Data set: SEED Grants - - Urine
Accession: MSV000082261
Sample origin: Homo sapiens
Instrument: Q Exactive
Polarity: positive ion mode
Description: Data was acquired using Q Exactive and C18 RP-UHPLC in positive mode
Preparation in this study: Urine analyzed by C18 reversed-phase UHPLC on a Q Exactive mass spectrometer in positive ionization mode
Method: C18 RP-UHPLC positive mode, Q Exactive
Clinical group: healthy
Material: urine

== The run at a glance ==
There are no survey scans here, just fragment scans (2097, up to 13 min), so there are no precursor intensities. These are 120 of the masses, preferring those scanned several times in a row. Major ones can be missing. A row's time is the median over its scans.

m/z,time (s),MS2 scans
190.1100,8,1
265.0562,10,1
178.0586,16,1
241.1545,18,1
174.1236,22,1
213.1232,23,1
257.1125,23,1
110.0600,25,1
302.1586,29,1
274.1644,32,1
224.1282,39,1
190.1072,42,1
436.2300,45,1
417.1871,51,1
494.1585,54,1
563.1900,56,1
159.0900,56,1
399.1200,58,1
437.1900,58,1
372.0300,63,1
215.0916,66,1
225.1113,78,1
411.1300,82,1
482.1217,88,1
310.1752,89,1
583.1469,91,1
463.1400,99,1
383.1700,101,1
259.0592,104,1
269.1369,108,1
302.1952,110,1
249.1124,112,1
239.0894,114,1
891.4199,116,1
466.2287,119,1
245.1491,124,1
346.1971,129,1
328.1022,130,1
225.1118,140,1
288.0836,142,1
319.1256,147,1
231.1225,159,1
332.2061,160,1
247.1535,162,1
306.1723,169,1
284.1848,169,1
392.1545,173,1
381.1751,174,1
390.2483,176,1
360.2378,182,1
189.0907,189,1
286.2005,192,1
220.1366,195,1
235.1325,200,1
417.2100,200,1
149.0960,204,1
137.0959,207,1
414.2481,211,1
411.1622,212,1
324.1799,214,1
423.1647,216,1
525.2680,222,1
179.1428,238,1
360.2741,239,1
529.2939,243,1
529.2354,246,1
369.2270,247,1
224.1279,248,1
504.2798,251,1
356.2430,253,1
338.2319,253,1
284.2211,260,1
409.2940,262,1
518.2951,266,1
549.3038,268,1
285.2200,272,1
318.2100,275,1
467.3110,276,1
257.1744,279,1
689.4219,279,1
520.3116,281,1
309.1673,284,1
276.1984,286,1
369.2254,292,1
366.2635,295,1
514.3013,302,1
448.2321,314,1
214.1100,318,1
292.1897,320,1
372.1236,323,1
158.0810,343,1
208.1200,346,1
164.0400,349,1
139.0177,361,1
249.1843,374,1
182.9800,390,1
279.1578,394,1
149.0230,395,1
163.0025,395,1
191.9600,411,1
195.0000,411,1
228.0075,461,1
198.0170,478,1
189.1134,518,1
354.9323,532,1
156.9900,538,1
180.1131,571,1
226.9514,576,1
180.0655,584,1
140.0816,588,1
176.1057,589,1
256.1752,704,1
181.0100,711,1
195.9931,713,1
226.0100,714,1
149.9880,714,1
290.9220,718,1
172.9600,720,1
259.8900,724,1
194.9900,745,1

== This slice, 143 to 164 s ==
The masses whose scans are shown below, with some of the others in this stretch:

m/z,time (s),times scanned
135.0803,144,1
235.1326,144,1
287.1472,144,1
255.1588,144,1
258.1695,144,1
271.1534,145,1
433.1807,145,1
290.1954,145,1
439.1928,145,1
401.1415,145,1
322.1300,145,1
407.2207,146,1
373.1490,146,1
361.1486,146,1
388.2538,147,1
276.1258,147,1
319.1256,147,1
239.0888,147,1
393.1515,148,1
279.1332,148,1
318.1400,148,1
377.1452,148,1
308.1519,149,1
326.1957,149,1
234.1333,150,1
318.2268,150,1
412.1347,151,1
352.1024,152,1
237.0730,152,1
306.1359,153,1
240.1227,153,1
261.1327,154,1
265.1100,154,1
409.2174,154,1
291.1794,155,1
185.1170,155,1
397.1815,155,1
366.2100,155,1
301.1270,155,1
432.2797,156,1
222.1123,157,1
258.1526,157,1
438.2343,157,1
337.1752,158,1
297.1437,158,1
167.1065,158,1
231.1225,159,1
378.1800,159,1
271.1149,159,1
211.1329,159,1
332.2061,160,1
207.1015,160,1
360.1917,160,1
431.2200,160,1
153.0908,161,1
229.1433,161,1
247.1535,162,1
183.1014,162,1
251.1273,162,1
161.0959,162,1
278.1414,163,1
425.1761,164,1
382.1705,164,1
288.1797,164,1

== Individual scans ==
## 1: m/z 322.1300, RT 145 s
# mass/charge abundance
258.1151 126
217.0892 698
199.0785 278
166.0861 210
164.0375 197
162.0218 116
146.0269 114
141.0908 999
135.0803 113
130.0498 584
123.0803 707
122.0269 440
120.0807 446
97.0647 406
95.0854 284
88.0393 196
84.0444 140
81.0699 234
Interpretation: Ion C13H24NO6S+, likely [M+H]+ of C13H23NO6S; structure open. Class: Carboxylic acids and derivatives.
Assigned peaks: 81.0699 = C6H9+; 84.0444 = C4H6NO+; 88.0393 = C3H6NO2+; 95.0854 = C7H11+; 97.0647 = C6H9O+; 120.0807 = C8H10N+; 122.0269 = C3H8NO2S+; 123.0803 = C8H11O+ (C5H13NO5S lost); 130.0498 = C5H8NO3+ (C8H16O3S lost); 135.0803 = C9H11O+; 141.0908 = C8H13O2+ (C5H11NO4S lost); 146.0269 = C5H8NO2S+ (C8H16O4 lost); 162.0218 = C5H8NO3S+ (C8H16O3 lost); 164.0375 = C5H10NO3S+ (C8H14O3 lost); 166.0861 = C9H12NO2+; 199.0785 = C10H15O2S+ (C3H9NO4 lost); 217.0892 = C10H17O3S+ (C3H7NO3 lost); 258.1151 = C12H20NO3S+ (CH2O2 + H2O lost)

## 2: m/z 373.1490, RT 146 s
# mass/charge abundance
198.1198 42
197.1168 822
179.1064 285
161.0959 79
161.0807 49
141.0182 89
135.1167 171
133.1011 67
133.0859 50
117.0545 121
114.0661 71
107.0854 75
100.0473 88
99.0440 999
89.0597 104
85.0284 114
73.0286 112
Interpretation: Ion C17H25O9+, likely [M+H]+ of C17H24O9; structure open.
Ranked candidates for C17H24O9 [M+H]+: 18% CC1(C)CC(OC2OC(C(=O)O)C(O)C(O)C2O)CC2(C)OC(=O)C=C12 (in silico); 82% other
Assigned peaks: 73.0286 = C3H5O2+; 85.0284 = C4H5O2+; 89.0597 = C4H9O2+; 99.0440 = C5H7O2+; 107.0854 = C8H11+; 117.0545 = C5H9O3+; 133.0859 = C6H13O3+; 133.1011 = C10H13+; 135.1167 = C10H15+; 141.0182 = C6H5O4+; 161.0807 = C7H13O4+; 161.0959 = C11H13O+; 179.1064 = C11H15O2+ (C6H10O7 lost); 197.1168 = C11H17O3+ (C6H8O6 lost)

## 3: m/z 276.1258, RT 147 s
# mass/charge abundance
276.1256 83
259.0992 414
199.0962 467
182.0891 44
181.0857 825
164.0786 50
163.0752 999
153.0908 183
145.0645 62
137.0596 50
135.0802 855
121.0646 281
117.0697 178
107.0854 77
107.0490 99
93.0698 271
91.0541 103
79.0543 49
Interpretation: The ion is C12H22NO4S+.
Assigned peaks: 79.0543 = C6H7+ (C6H15NO4S lost); 91.0541 = C7H7+; 93.0698 = C7H9+ (C5H13NO4S lost); 107.0490 = C7H7O+; 107.0854 = C8H11+ (C4H11NO4S lost); 117.0697 = C9H9+; 121.0646 = C8H9O+; 135.0802 = C9H11O+; 137.0596 = C8H9O2+; 145.0645 = C10H9O+; 153.0908 = C9H13O2+ (C3H9NO2S lost); 163.0752 = C10H11O2+; 181.0857 = C10H13O3+; 199.0962 = C10H15O4+ (C2H7NS lost); 259.0992 = C12H19O4S+ (NH3 lost); 276.1256 = C12H22NO4S+ precursor

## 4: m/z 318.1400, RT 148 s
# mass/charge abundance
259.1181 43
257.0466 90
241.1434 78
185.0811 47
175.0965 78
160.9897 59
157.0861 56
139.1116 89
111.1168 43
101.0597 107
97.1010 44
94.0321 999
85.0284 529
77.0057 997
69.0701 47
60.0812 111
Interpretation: By mass alone: 101.0597 C5H9O2+, 85.0284 C4H5O2+, 60.0812 C3H10N+. Possible markers: 85.0284 (the acylcarnitine marker).

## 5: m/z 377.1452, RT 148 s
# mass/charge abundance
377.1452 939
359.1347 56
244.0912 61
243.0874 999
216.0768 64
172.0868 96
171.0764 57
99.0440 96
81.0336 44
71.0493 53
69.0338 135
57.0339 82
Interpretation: Putatively Riboflavin (C17H20N4O6, [M+H]+): C(O)(C(O)CO)C(O)Cn1c2nc(=O)nc(O)c-2nc2cc(C)c(C)cc21 Isomers are not excluded. Belongs to Pteridines and derivatives.
Assigned peaks: 57.0339 = C3H5O+; 69.0338 = C4H5O+; 71.0493 = C4H7O+; 81.0336 = C5H5O+; 99.0440 = C5H7O2+; 172.0868 = C10H10N3+; 216.0768 = C11H10N3O2+ (C6H11NO4 lost); 359.1347 = C17H19N4O5+ (H2O lost); 377.1452 = C17H21N4O6+ precursor

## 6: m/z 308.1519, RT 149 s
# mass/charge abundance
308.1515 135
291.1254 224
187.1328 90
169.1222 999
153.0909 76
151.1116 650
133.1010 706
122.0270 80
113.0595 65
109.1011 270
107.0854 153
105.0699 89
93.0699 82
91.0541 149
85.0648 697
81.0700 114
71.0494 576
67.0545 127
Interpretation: The ion is C13H26NO5S+. Class: Carboxylic acids and derivatives.
Assigned peaks: 67.0545 = C5H7+; 71.0494 = C4H7O+; 81.0700 = C6H9+; 85.0648 = C5H9O+; 91.0541 = C7H7+; 93.0699 = C7H9+; 105.0699 = C8H9+; 107.0854 = C8H11+; 109.1011 = C8H13+ (C5H13NO5S lost); 113.0595 = C6H9O2+ (C7H17NO3S lost); 122.0270 = C3H8NO2S+ (C10H18O3 lost); 133.1010 = C10H13+; 151.1116 = C10H15O+; 153.0909 = C9H13O2+; 169.1222 = C10H17O2+ (C3H9NO3S lost); 187.1328 = C10H19O3+ (C3H7NO2S lost); 291.1254 = C13H23O5S+ (NH3 lost); 308.1515 = C13H26NO5S+ precursor

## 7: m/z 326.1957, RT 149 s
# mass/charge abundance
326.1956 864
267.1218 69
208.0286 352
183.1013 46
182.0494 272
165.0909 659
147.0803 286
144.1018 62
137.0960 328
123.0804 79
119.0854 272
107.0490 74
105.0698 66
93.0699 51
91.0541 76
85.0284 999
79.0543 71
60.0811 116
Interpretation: Level 3: CAR 10:3;O | C17H27NO5 | [M+H]+. Only the carbons, unsaturation and extra oxygens of the chain are known.
Assigned peaks: 60.0811 = C3H10N+; 79.0543 = C6H7+; 85.0284 = C4H5O2+; 91.0541 = C7H7+; 93.0699 = C7H9+; 105.0698 = C8H9+; 107.0490 = C7H7O+; 119.0854 = C9H11+; 123.0804 = C8H11O+; 137.0960 = C9H13O+ (C8H15NO4 lost); 144.1018 = C7H14NO2+ (C10H14O3 lost); 147.0803 = C10H11O+ (C7H17NO4 lost); 165.0909 = C10H13O2+ (C7H15NO3 lost); 183.1013 = C10H15O3+ (C7H13NO2 lost); 267.1218 = C14H19O5+ (C3H9N lost); 326.1956 = C17H28NO5+ precursor

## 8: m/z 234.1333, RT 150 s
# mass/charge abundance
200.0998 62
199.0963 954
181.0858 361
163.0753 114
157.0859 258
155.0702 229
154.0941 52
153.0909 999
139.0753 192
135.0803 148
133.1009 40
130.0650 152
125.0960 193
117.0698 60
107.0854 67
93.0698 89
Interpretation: Ion C10H20NO5+, likely [M+NH4]+ of C10H16O5; structure open.
Assigned peaks: 93.0698 = C7H9+; 107.0854 = C8H11+; 117.0698 = C9H9+; 125.0960 = C8H13O+ (C2H7NO4 lost); 135.0803 = C9H11O+; 139.0753 = C8H11O2+; 153.0909 = C9H13O2+; 155.0702 = C8H11O3+; 157.0859 = C8H13O3+ (C2H7NO2 lost); 163.0753 = C10H11O2+; 181.0858 = C10H13O3+ (2 H2O + NH3 lost); 199.0963 = C10H15O4+ (H2O + NH3 lost)

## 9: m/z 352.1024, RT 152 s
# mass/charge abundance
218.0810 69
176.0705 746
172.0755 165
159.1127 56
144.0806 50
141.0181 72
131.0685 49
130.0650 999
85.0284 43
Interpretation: Ion C16H18NO8+, likely [M+H]+ of C16H17NO8; structure open.
Ranked candidates for C16H17NO8 [M+H]+: 19% O=C(O)Cc1cn(C2OC(C(=O)O)C(O)C(O)C2O)c2ccccc12 (in silico); 4% Indolylacetylglucuronide, O=C(Cc1c[nH]c2ccccc12)OC1OC(C(=O)O)C(O)C(O)C1O; 77% other
Assigned peaks: 85.0284 = C4H5O2+; 130.0650 = C9H8N+; 141.0181 = C6H5O4+; 144.0806 = C10H10N+; 172.0755 = C11H10NO+ (C5H8O7 lost); 176.0705 = C10H10NO2+ (C6H8O6 lost); 218.0810 = C12H12NO3+ (C4H6O5 lost)

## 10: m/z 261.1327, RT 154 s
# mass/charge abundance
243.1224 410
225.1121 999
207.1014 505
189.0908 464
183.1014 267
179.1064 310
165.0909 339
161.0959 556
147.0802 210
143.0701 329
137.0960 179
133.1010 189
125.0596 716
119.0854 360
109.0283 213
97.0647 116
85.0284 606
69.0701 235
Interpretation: Ion C12H21O6+, likely [M+H]+ of C12H20O6; structure open.
Assigned peaks: 69.0701 = C5H9+ (C7H12O6 lost); 85.0284 = C4H5O2+ (C8H16O4 lost); 97.0647 = C6H9O+ (C6H12O5 lost); 109.0283 = C6H5O2+; 119.0854 = C9H11+; 125.0596 = C7H9O2+ (C5H12O4 lost); 133.1010 = C10H13+; 137.0960 = C9H13O+ (C3H8O5 lost); 143.0701 = C7H11O3+ (C5H10O3 lost); 147.0802 = C10H11O+; 161.0959 = C11H13O+; 165.0909 = C10H13O2+; 179.1064 = C11H15O2+; 183.1014 = C10H15O3+ (C2H6O3 lost); 189.0908 = C12H13O2+; 207.1014 = C12H15O3+ (3 H2O lost); 225.1121 = C12H17O4+ (2 H2O lost); 243.1224 = C12H19O5+ (H2O lost)

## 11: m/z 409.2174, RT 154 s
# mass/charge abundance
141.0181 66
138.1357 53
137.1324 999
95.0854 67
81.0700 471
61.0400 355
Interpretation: Best ion formula, uncertain: C17H33N2O9+. Another ion of the same compound would help confirm this.
Assigned peaks: 81.0700 = C6H9+; 95.0854 = C7H11+; 137.1324 = C10H17+; 141.0181 = C6H5O4+

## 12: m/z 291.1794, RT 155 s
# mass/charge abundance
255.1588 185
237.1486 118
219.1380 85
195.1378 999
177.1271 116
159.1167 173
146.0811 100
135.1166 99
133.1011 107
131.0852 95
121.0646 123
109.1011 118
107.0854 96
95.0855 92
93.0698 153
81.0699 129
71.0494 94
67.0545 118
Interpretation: Ion C14H27O6+, likely [M+H]+ of C14H26O6; structure open.
Assigned peaks: 67.0545 = C5H7+; 71.0494 = C4H7O+; 81.0699 = C6H9+; 93.0698 = C7H9+; 95.0855 = C7H11+ (C7H16O6 lost); 107.0854 = C8H11+; 109.1011 = C8H13+ (C6H14O6 lost); 121.0646 = C8H9O+; 131.0852 = C10H11+; 133.1011 = C10H13+; 135.1166 = C10H15+; 159.1167 = C12H15+; 177.1271 = C12H17O+; 195.1378 = C12H19O2+; 219.1380 = C14H19O2+; 237.1486 = C14H21O3+ (3 H2O lost); 255.1588 = C14H23O4+ (2 H2O lost)

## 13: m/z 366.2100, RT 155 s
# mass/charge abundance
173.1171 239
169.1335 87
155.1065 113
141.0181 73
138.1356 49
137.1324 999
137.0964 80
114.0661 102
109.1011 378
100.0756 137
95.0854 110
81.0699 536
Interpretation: Ion C16H32NO8+, likely [M+NH4]+ of C16H28O8; structure open.
Assigned peaks: 81.0699 = C6H9+; 95.0854 = C7H11+; 109.1011 = C8H13+; 137.0964 = C9H13O+; 137.1324 = C10H17+; 141.0181 = C6H5O4+; 155.1065 = C9H15O2+; 173.1171 = C9H17O3+ (C7H15NO5 lost)

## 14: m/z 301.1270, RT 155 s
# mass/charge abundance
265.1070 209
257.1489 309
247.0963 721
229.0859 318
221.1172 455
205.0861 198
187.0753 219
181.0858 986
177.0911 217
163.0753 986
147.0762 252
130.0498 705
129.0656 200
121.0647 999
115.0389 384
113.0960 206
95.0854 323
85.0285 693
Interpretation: Reads as calcium adduct ion (CaC8H25N2O7+).

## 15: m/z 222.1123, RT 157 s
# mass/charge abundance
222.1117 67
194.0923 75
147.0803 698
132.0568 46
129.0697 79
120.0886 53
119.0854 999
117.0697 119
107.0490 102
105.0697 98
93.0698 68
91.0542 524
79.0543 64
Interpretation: The ion is C12H16NO3+. Class: Carboxylic acids and derivatives.
Assigned peaks: 79.0543 = C6H7+ (C6H9NO3 lost); 91.0542 = C7H7+ (C5H9NO3 lost); 93.0698 = C7H9+ (C5H7NO3 lost); 105.0697 = C8H9+ (C4H7NO3 lost); 107.0490 = C7H7O+ (C5H9NO2 lost); 117.0697 = C9H9+ (C3H7NO3 lost); 119.0854 = C9H11+ (C3H5NO3 lost); 129.0697 = C10H9+ (C2H7NO3 lost); 147.0803 = C10H11O+ (C2H5NO2 lost); 222.1117 = C12H16NO3+ precursor

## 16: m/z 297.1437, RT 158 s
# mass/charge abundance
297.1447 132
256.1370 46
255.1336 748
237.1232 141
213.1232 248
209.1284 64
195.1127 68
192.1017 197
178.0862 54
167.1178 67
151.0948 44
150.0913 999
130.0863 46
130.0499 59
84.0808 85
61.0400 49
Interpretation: Best ion formula, uncertain: C14H21N2O5+.
Assigned peaks: 84.0808 = C5H10N+; 130.0499 = C5H8NO3+ (C9H13NO2 lost); 130.0863 = C6H12NO2+ (C8H9NO3 lost); 150.0913 = C9H12NO+ (C5H9NO4 lost); 167.1178 = C9H15N2O+ (C5H6O4 lost); 178.0862 = C10H12NO2+ (C4H9NO3 lost); 192.1017 = C11H14NO2+ (C3H7NO3 lost); 195.1127 = C10H15N2O2+ (C4H6O3 lost); 209.1284 = C11H17N2O2+ (C3H4O3 lost); 213.1232 = C10H17N2O3+ (C4H4O2 lost); 237.1232 = C12H17N2O3+ (C2H4O2 lost); 255.1336 = C12H19N2O4+ (C2H2O lost); 297.1447 = C14H21N2O5+ precursor

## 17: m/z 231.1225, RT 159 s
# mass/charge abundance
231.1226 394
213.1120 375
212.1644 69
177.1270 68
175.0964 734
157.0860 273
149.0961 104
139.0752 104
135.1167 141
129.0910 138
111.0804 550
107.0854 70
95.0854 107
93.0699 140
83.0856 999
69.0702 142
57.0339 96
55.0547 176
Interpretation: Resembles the [M+H]+ spectrum of Suberyl glycine (O=C(O)CCCCCCC(=O)NCC(=O)O, m/z 232.1179); the precursor differs by +CH -N. Formula C11H18O5, [M+H]+. The formula is firmer than the structure.
Assigned peaks: 55.0547 = C4H7+ (C7H12O5 lost); 69.0702 = C5H9+ (C6H10O5 lost); 83.0856 = C6H11+ (C5H8O5 lost); 93.0699 = C7H9+ (C4H10O5 lost); 95.0854 = C7H11+ (C4H8O5 lost); 111.0804 = C7H11O+ (C4H8O4 lost); 129.0910 = C7H13O2+ (C4H6O3 lost); 139.0752 = C8H11O2+ (C3H8O3 lost); 149.0961 = C10H13O+; 157.0860 = C8H13O3+ (C3H6O2 lost); 175.0964 = C8H15O4+ (C3H4O lost); 213.1120 = C11H17O4+ (H2O lost); 231.1226 = C11H19O5+ precursor

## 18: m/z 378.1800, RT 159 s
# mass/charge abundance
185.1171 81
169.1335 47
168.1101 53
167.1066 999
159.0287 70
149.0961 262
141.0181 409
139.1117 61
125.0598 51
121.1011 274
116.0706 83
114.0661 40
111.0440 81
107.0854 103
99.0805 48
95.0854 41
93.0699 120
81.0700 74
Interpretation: By mass alone: 149.0961 C10H13O+, 139.1117 C9H15O+, 125.0598 C7H9O2+, 121.1011 C9H13+, 116.0706 C5H10NO2+, 111.0440 C6H7O2+, 107.0854 C8H11+, 93.0699 C7H9+, 81.0700 C6H9+.

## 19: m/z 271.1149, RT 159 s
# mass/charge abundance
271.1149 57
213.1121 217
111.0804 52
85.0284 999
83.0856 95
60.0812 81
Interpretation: Best ion formula, uncertain: C11H20NaO6+. Another ion of the same compound would help confirm this.
Assigned peaks: 83.0856 = C6H11+ (C5H9NaO6 lost); 85.0284 = C4H5O2+ (C7H15NaO4 lost); 111.0804 = C7H11O+ (C4H9NaO5 lost); 213.1121 = C11H17O4+; 271.1149 = C11H20NaO6+ precursor

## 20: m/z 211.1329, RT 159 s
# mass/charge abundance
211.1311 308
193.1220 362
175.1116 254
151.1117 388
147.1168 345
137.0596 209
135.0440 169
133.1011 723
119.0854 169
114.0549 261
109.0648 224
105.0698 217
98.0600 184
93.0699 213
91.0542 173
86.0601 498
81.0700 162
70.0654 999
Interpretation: Losses from the precursor: H2O to 193.1220, 2 H2O to 175.1116, C2H4O2 to 151.1117, CH2O2 + H2O to 147.1168. By mass alone: 151.1117 C10H15O+, 147.1168 C11H15+, 133.1011 C10H13+, 119.0854 C9H11+, 109.0648 C7H9O+, 105.0698 C8H9+, 93.0699 C7H9+, 91.0542 C7H7+, 81.0700 C6H9+. Possible markers: 91.0542 (benzyl or tropylium).

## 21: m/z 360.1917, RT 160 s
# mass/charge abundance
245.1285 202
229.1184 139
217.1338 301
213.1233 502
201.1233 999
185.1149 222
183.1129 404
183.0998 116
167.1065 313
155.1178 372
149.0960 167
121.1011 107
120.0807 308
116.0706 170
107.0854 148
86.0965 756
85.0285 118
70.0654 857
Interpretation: Likely Phe-Pro-Pro, NC(Cc1ccccc1)C(=O)N1CCCC1C(=O)N1CCCC1C(=O)O or a close isomer (C19H25N3O4, [M+H]+). Class: Polypeptides. This scan alone may not settle the call.
Assigned peaks: 70.0654 = C4H8N+; 85.0285 = C4H5O2+; 86.0965 = C5H12N+; 107.0854 = C8H11+; 116.0706 = C5H10NO2+; 120.0807 = C8H10N+; 121.1011 = C9H13+; 149.0960 = C10H13O+; 155.1178 = C8H15N2O+; 167.1065 = C10H15O2+ (C9H11N3O2 lost); 183.0998 = C8H13N3O2+•; 183.1129 = C9H15N2O2+ (C10H11NO2 lost); 201.1233 = C9H17N2O3+ (C10H9NO lost); 213.1233 = C10H17N2O3+ (C9H9NO lost); 217.1338 = C13H17N2O+ (C6H9NO3 lost); 229.1184 = C10H17N2O4+ (C9H9N lost); 245.1285 = C14H17N2O2+ (C5H9NO2 lost)

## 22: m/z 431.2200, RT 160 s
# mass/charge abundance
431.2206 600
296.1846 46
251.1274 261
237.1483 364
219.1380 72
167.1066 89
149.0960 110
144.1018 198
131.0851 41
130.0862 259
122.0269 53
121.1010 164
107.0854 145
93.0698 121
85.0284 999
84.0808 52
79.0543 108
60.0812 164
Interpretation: Best ion formula, uncertain: C20H35N2O6S+.
Assigned peaks: 60.0812 = C3H10N+; 79.0543 = C6H7+; 84.0808 = C5H10N+; 85.0284 = C4H5O2+; 93.0698 = C7H9+; 107.0854 = C8H11+; 121.1010 = C9H13+; 122.0269 = C3H8NO2S+; 130.0862 = C6H12NO2+; 131.0851 = C10H11+; 144.1018 = C7H14NO2+; 149.0960 = C10H13O+; 167.1066 = C10H15O2+; 219.1380 = C14H19O2+; 237.1483 = C14H21O3+ (C6H14N2O3S lost); 251.1274 = C14H19O4+ (C6H16N2O2S lost); 296.1846 = C16H26NO4+ (C4H9NO2S lost); 431.2206 = C20H35N2O6S+ precursor

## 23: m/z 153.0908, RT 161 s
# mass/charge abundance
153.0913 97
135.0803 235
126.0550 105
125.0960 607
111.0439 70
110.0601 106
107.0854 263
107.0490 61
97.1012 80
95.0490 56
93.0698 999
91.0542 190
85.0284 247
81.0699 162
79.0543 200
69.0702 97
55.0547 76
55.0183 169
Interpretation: The ion is C9H13O2+.
Assigned peaks: 55.0183 = C3H3O+ (C6H10O lost); 55.0547 = C4H7+ (C5H6O2 lost); 69.0702 = C5H9+ (C4H4O2 lost); 79.0543 = C6H7+ (C3H6O2 lost); 81.0699 = C6H9+ (C3H4O2 lost); 85.0284 = C4H5O2+ (C5H8 lost); 91.0542 = C7H7+ (C2H6O2 lost); 93.0698 = C7H9+ (C2H4O2 lost); 95.0490 = C6H7O+ (C3H6O lost); 97.1012 = C7H13+ (C2O2 lost); 107.0490 = C7H7O+ (C2H6O lost); 107.0854 = C8H11+ (CH2O2 lost); 111.0439 = C6H7O2+ (C3H6 lost); 125.0960 = C8H13O+ (CO lost); 135.0803 = C9H11O+ (H2O lost); 153.0913 = C9H13O2+ precursor

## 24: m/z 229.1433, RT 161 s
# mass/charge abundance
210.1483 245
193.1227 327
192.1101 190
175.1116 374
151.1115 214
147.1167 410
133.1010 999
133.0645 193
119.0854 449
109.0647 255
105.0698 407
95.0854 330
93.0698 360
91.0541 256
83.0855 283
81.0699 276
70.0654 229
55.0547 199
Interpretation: Formula only (level 4): C12H20O4, [M+H]+.
Assigned peaks: 55.0547 = C4H7+ (C8H14O4 lost); 81.0699 = C6H9+ (C6H12O4 lost); 83.0855 = C6H11+ (C6H10O4 lost); 91.0541 = C7H7+; 93.0698 = C7H9+ (C5H12O4 lost); 95.0854 = C7H11+ (C5H10O4 lost); 105.0698 = C8H9+; 109.0647 = C7H9O+ (C5H12O3 lost); 119.0854 = C9H11+; 133.0645 = C9H9O+; 133.1010 = C10H13+; 147.1167 = C11H15+; 151.1115 = C10H15O+ (C2H6O3 lost); 175.1116 = C12H15O+ (3 H2O lost); 193.1227 = C12H17O2+ (2 H2O lost)

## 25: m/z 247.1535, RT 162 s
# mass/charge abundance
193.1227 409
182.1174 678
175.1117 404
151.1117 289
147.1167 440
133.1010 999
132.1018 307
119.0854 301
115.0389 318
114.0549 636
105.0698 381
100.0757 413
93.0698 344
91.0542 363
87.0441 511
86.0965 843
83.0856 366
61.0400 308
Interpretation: Losses from the precursor: 3 H2O to 193.1227. By mass alone: 115.0389 C5H7O3+, 100.0757 C5H10NO+, 87.0441 C4H7O2+, 86.0965 C5H12N+, 83.0856 C6H11+. Possible markers: 86.0965 (leucine or isoleucine immonium).

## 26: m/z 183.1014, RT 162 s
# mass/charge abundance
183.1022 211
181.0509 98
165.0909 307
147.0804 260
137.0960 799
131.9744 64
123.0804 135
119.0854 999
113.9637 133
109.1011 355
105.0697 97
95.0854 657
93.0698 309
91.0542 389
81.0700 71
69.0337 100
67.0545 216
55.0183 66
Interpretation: The ion is C10H15O3+.
Assigned peaks: 55.0183 = C3H3O+ (C7H12O2 lost); 67.0545 = C5H7+ (C5H8O3 lost); 69.0337 = C4H5O+ (C6H10O2 lost); 81.0700 = C6H9+ (C4H6O3 lost); 91.0542 = C7H7+ (C3H8O3 lost); 93.0698 = C7H9+ (C3H6O3 lost); 95.0854 = C7H11+ (C3H4O3 lost); 105.0697 = C8H9+ (C2H6O3 lost); 109.1011 = C8H13+ (C2H2O3 lost); 119.0854 = C9H11+ (CH2O2 + H2O lost); 123.0804 = C8H11O+ (C2H4O2 lost); 137.0960 = C9H13O+ (CH2O2 lost); 147.0804 = C10H11O+ (2 H2O lost); 165.0909 = C10H13O2+ (H2O lost); 183.1022 = C10H15O3+ precursor

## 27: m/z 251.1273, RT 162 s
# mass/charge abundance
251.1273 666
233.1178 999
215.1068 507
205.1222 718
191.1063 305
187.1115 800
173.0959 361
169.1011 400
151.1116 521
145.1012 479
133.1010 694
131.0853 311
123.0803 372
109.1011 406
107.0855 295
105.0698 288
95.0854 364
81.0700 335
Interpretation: The ion is C14H19O4+.
Assigned peaks: 81.0700 = C6H9+ (C8H10O4 lost); 95.0854 = C7H11+ (C7H8O4 lost); 105.0698 = C8H9+ (C6H10O4 lost); 107.0855 = C8H11+ (C6H8O4 lost); 109.1011 = C8H13+ (C6H6O4 lost); 123.0803 = C8H11O+ (C6H8O3 lost); 131.0853 = C10H11+ (C4H8O4 lost); 133.1010 = C10H13+ (C4H6O4 lost); 145.1012 = C11H13+ (C3H6O4 lost); 151.1116 = C10H15O+ (C4H4O3 lost); 169.1011 = C13H13+; 173.0959 = C12H13O+ (C2H6O3 lost); 187.1115 = C13H15O+ (CH2O2 + H2O lost); 191.1063 = C12H15O2+ (C2H4O2 lost); 205.1222 = C13H17O2+ (CH2O2 lost); 215.1068 = C14H15O2+ (2 H2O lost); 233.1178 = C14H17O3+ (H2O lost); 251.1273 = C14H19O4+ precursor

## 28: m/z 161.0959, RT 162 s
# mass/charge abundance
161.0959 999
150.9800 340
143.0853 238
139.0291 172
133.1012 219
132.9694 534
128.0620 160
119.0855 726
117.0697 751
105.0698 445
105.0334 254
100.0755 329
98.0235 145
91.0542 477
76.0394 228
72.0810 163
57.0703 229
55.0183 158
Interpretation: Ion C11H13O+, likely [M+H]+ of C11H12O; structure open.
Assigned peaks: 55.0183 = C3H3O+ (C8H10 lost); 57.0703 = C4H9+ (C7H4O lost); 91.0542 = C7H7+ (C4H6O lost); 105.0334 = C7H5O+ (C4H8 lost); 105.0698 = C8H9+ (C3H4O lost); 117.0697 = C9H9+ (C2H4O lost); 119.0855 = C9H11+ (C2H2O lost); 128.0620 = C10H8+•; 133.1012 = C10H13+ (CO lost); 143.0853 = C11H11+ (H2O lost); 161.0959 = C11H13O+ precursor

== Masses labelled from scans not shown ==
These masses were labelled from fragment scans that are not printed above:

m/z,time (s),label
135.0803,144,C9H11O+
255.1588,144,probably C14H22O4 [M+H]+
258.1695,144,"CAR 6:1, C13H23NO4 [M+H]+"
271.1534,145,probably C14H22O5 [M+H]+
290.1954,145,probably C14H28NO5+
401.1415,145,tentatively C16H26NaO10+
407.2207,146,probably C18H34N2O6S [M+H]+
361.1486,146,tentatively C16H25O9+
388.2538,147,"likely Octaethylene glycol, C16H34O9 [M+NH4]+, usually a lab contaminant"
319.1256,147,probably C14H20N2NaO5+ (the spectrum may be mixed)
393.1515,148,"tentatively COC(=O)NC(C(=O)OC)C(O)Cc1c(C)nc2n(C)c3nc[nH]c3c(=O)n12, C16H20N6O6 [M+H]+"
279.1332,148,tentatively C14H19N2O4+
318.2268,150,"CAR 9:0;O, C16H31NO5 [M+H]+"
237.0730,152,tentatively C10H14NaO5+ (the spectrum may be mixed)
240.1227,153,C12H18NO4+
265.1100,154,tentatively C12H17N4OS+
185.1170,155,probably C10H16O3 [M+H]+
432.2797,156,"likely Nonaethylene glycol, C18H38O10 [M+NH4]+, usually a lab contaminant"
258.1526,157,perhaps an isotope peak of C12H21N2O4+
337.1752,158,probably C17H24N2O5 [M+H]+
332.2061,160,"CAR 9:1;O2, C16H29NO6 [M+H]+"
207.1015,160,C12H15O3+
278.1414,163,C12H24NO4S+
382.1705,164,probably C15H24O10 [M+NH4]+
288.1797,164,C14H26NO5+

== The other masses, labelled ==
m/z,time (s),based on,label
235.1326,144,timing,probably [M+H-2H2O]+ of the molecule that gives 271.1534 (C14H22O5)
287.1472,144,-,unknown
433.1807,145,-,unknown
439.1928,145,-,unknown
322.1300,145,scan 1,probably C13H23NO6S [M+H]+
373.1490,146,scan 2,probably C17H24O9 [M+H]+
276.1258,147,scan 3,C12H22NO4S+
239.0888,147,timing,probably [M+Na]+ of the molecule that gives 234.1333 (C10H16O5)
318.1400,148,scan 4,unknown
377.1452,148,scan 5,"putatively Riboflavin, C17H20N4O6 [M+H]+"
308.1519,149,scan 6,C13H26NO5S+
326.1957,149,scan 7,"CAR 10:3;O, C17H27NO5 [M+H]+"
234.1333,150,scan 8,probably C10H16O5 [M+NH4]+
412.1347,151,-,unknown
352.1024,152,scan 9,probably C16H17NO8 [M+H]+
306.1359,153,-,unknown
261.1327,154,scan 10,probably C12H20O6 [M+H]+
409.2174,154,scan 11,tentatively C17H33N2O9+
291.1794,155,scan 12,probably C14H26O6 [M+H]+
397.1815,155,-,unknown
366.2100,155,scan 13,probably C16H28O8 [M+NH4]+
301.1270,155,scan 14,probably a calcium adduct ion
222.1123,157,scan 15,C12H16NO3+
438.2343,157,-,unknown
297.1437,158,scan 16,tentatively C14H21N2O5+
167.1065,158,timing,probably [M+H-H2O]+ of the molecule that gives 185.1170 (C10H16O3)
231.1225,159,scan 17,probably C11H18O5 [M+H]+
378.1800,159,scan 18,unknown
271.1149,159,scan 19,tentatively C11H20NaO6+
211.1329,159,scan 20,unknown
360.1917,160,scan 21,"likely Phe-Pro-Pro or an isomer, C19H25N3O4 [M+H]+"
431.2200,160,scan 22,tentatively C20H35N2O6S+
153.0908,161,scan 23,C9H13O2+
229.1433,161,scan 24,probably C12H20O4 [M+H]+
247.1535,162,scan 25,unknown
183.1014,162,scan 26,C10H15O3+
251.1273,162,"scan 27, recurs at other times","C14H19O4+ (perhaps background, or a peak's tail)"
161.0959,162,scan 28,probably C11H12O [M+H]+
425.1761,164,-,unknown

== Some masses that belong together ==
- At 145 s, 2 masses probably come from one molecule, C14H22O5: 271.1534 [M+H]+ and 235.1326 [M+H-2H2O]+.
- At 150 s, 2 masses probably come from one molecule, C10H16O5: 234.1333 [M+NH4]+ and 239.0888 [M+Na]+.
- At 155 s, 2 masses probably come from one molecule, C10H16O3: 185.1170 [M+H]+ and 167.1065 [M+H-H2O]+.